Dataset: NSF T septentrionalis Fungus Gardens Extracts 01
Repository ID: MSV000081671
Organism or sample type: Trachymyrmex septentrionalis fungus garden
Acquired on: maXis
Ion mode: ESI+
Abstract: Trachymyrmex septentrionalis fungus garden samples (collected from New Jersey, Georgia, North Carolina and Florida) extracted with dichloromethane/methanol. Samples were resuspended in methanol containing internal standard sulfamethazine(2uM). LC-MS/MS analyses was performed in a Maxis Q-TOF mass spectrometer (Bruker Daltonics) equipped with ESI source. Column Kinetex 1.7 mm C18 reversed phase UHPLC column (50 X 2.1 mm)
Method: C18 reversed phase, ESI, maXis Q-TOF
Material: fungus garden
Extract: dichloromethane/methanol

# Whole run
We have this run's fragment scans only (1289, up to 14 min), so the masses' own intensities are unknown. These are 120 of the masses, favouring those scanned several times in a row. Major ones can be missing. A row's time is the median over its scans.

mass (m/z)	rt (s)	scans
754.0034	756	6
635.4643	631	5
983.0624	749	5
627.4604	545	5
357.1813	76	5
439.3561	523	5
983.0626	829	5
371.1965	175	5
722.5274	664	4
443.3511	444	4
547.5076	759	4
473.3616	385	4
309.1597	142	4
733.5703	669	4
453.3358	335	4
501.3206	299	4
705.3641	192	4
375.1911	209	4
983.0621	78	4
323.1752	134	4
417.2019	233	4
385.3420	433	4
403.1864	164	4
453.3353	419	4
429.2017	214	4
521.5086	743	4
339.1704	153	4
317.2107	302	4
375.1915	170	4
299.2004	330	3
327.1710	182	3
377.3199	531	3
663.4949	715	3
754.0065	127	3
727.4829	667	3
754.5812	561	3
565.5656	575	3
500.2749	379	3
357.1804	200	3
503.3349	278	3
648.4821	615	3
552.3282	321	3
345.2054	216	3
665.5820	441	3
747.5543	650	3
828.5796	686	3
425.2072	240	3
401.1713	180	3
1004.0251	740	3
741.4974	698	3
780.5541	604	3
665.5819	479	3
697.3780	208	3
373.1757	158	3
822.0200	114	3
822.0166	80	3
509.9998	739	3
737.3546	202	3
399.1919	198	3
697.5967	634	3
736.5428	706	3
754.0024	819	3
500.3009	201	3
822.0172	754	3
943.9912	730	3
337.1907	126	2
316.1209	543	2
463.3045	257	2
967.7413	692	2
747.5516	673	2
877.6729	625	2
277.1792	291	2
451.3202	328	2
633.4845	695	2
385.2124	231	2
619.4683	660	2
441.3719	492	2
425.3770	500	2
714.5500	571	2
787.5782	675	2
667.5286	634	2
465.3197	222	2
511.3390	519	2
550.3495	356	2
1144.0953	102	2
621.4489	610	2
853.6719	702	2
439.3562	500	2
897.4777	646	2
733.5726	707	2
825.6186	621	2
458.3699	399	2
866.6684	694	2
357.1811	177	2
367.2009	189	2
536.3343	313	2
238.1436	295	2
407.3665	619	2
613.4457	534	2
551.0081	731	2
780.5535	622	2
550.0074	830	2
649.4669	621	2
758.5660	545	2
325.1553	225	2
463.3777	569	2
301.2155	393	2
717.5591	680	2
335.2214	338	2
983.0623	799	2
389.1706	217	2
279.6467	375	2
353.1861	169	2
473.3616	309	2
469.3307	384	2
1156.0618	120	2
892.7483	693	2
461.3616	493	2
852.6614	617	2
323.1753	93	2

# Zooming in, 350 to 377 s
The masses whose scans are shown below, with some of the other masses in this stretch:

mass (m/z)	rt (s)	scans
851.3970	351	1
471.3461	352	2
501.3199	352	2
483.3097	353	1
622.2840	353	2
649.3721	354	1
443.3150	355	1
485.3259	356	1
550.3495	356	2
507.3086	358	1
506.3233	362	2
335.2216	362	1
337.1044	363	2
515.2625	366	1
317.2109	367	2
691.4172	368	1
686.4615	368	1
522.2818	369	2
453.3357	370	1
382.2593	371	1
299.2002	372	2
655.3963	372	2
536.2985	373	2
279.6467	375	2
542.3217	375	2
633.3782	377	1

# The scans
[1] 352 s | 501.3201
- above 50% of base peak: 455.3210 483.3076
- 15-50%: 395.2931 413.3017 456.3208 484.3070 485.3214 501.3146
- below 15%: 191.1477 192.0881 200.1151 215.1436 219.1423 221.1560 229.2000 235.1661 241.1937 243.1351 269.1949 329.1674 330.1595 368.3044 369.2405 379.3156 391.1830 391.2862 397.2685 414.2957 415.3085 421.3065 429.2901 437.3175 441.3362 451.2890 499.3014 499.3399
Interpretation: Composition C30H45O6+; not identified further.

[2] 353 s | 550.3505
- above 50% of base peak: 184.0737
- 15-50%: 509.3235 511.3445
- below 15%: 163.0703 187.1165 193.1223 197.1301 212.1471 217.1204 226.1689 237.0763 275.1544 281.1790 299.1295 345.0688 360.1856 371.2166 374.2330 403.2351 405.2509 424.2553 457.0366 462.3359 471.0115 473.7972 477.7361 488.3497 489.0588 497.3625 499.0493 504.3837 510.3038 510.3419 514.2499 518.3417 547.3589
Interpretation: Ion formula probably C27H53NO8P+. Estimated probability 0.86. Likely class: Glycerophospholipids.
Peaks: 509.3235 = C25H50O8P+ (loss of C2H3N); 488.3497 = C26H51NO5P+ (loss of CH2O3); 462.3359 = C24H49NO5P+ (loss of C3H4O3); 237.0763 = C12H13O5+; 197.1301 = C8H22O3P+; 193.1223 = C12H17O2+; 184.0737 = C5H15NO4P+

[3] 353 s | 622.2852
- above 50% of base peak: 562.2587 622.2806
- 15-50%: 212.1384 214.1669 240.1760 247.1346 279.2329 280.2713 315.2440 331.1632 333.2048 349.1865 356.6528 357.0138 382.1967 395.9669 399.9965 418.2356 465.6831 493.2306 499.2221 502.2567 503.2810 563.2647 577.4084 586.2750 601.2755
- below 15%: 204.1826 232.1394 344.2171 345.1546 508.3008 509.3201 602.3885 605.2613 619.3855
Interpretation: Ion formula probably C29H45NNaO12+. A better scan would help confirm this.

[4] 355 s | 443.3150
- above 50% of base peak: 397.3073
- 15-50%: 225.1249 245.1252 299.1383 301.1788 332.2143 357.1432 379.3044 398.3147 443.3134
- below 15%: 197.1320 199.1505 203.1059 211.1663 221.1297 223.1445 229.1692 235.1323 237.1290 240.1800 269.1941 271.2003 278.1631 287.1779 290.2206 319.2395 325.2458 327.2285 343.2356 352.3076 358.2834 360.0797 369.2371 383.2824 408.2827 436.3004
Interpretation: Ion formula probably C28H43O4+. Some main peaks are unassigned, so the spectrum may be mixed.

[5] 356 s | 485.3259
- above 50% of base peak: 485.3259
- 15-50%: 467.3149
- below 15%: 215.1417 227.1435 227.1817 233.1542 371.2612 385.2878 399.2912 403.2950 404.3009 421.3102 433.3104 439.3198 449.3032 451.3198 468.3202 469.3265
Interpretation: Composition C30H45O5+; not identified further. Estimated probability 0.99.
Peaks: 485.3259 = C30H45O5+ precursor; 467.3149 = C30H43O4+ (loss of H2O); 449.3032 = C30H41O3+ (loss of 2 H2O); 439.3198 = C29H43O3+ (loss of CH2O2); 421.3102 = C29H41O2+ (loss of CH2O2 + H2O); 385.2878 = C29H37+; 233.1542 = C15H21O2+

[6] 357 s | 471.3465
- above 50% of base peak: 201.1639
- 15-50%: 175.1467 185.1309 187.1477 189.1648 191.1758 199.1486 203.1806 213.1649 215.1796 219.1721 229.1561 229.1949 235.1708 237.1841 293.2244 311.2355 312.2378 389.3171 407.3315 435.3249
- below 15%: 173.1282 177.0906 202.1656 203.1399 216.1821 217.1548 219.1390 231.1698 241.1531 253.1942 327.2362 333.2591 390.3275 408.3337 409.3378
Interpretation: Likely formula C30H46O4 ([M+H]+, ion C30H47O4+).

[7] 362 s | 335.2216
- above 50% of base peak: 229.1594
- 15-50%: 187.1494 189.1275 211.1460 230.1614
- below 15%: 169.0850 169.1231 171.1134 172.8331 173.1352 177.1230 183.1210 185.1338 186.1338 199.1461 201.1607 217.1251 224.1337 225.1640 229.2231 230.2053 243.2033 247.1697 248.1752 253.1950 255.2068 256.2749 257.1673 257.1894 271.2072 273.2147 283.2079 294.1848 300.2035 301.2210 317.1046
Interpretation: Likely formula C20H30O4 ([M+H]+, ion C20H31O4+).

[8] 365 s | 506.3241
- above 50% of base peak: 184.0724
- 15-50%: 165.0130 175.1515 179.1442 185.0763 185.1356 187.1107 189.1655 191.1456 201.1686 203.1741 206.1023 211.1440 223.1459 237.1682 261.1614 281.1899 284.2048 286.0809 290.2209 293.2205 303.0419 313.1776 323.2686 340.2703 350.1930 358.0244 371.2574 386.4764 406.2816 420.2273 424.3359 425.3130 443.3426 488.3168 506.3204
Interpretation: Ion formula probably C25H49NO7P+.

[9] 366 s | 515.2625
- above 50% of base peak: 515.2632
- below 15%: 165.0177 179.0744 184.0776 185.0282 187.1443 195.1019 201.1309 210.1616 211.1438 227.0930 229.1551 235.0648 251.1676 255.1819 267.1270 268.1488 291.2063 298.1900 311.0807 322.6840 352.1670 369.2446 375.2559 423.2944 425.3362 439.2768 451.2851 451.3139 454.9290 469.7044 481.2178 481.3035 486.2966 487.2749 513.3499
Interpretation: Ion formula probably C28H36N4NaO4+. This ion alone may not settle the call.

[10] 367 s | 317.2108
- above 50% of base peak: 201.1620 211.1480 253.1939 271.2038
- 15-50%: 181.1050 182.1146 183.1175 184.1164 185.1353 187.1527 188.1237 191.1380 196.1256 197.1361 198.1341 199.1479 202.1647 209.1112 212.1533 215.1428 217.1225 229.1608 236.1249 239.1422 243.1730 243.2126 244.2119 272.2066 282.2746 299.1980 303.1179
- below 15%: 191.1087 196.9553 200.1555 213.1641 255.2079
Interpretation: Likely formula C20H28O3 ([M+H]+, ion C20H29O3+).

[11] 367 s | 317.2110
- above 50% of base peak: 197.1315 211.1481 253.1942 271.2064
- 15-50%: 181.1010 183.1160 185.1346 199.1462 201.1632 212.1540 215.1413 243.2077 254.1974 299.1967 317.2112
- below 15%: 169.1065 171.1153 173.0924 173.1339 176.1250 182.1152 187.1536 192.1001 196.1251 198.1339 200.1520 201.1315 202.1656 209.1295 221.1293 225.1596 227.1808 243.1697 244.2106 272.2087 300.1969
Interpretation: Likely formula C20H28O3 ([M+H]+, ion C20H29O3+). Estimated probability 0.71.
Peaks: 317.2112 = C20H29O3+ precursor; 271.2064 = C19H27O+ (loss of CH2O2); 253.1942 = C19H25+ (loss of CH2O2 + H2O); 211.1481 = C16H19+; 201.1632 = C15H21+; 197.1315 = C15H17+; 183.1160 = C14H15+

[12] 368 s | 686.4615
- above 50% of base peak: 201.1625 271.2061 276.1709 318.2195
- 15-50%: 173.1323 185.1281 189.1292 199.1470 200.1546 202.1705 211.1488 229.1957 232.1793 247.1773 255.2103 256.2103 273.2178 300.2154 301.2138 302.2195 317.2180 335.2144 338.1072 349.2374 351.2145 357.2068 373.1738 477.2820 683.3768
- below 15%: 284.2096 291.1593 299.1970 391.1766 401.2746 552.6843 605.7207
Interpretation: Ion formula probably C40H64NO8+. Estimated probability 0.81.
Peaks: 477.2820 = C27H41O7+; 391.1766 = C21H27O7+; 373.1738 = C17H27NO8+•; 357.2068 = C22H29O4+; 351.2145 = C20H31O5+; 349.2374 = C21H33O4+; 318.2195 = C20H30O3+•; 300.2154 = C16H30NO4+; 291.1593 = C17H23O4+; 276.1709 = C17H24O3+•; 271.2061 = C19H27O+; 255.2103 = C19H27+; 229.1957 = C17H25+; 211.1488 = C16H19+; 202.1705 = C15H22+•; 199.1470 = C15H19+; 173.1323 = C13H17+

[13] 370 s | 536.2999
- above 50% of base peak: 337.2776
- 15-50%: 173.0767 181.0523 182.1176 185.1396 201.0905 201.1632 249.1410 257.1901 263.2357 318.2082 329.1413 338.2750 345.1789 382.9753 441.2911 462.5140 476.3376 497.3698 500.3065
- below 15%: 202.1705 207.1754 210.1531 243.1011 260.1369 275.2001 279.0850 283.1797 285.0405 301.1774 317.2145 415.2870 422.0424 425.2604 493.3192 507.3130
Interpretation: Ion formula probably C25H47NO9P+. A better scan would help confirm this.

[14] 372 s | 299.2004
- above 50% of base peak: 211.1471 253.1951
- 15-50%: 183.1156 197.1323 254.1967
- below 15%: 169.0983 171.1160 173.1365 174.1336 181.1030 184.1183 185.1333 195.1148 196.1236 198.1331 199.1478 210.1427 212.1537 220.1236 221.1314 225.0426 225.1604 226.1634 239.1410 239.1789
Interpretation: Composition C20H27O2+; not identified further. A better scan would help confirm this. Estimated probability 0.95.
Peaks: 253.1951 = C19H25+ (loss of CH2O2); 221.1314 = C17H17+; 211.1471 = C16H19+ (loss of C4H8O2); 199.1478 = C15H19+; 197.1323 = C15H17+; 185.1333 = C14H17+

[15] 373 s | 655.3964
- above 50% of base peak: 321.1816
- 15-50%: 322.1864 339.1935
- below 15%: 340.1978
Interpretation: Ion formula probably C40H56NaO6+. Estimated probability 0.75.
Peaks: 339.1935 = C20H28NaO3+; 321.1816 = C20H26NaO2+

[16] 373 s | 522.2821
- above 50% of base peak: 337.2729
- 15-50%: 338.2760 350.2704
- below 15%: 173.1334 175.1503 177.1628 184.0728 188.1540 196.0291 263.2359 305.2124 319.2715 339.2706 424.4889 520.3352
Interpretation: Ion formula probably C24H45NO9P+. Estimated probability 0.80. Likely class: Glycerophospholipids.
Peaks: 337.2729 = C21H37O3+; 263.2359 = C18H31O+; 184.0728 = C5H15NO4P+; 177.1628 = C13H21+

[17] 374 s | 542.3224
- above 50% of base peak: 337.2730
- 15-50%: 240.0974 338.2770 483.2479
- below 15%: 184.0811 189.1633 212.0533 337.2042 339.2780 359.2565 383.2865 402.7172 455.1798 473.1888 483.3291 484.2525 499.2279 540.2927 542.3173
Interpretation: Likely formula C26H50NO7P ([M+Na]+, ion C26H50NNaO7P+). Estimated probability 0.87. Likely class: Glycerophospholipids.
Peaks: 542.3173 = C26H50NNaO7P+ precursor; 483.2479 = C23H41NaO7P+ (loss of C3H9N); 337.2730 = C21H37O3+; 189.1633 = C14H21+

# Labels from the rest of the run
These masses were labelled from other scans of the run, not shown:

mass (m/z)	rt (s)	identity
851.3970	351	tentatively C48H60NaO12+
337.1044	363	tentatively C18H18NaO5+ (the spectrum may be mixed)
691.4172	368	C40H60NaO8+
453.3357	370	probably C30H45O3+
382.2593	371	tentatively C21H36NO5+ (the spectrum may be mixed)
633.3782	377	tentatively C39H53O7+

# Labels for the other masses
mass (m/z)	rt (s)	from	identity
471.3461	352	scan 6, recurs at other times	probably C30H46O4 [M+H]+ (perhaps background, or a peak's tail)
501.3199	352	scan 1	probably C30H45O6+
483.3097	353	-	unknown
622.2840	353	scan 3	tentatively C29H45NNaO12+
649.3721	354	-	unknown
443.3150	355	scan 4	tentatively C28H43O4+ (the spectrum may be mixed)
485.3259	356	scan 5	C30H45O5+
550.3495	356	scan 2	tentatively C27H53NO8P+
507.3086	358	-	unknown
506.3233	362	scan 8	tentatively C25H49NO7P+
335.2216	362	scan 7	probably C20H30O4 [M+H]+
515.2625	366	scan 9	tentatively C28H36N4NaO4+
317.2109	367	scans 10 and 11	probably C20H28O3 [M+H]+
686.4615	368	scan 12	tentatively C40H64NO8+
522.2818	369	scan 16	tentatively C24H45NO9P+
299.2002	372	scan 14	probably C20H27O2+
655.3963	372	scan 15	tentatively C40H56NaO6+
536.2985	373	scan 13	tentatively C25H47NO9P+
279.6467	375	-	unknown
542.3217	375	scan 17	probably C26H50NO7P [M+Na]+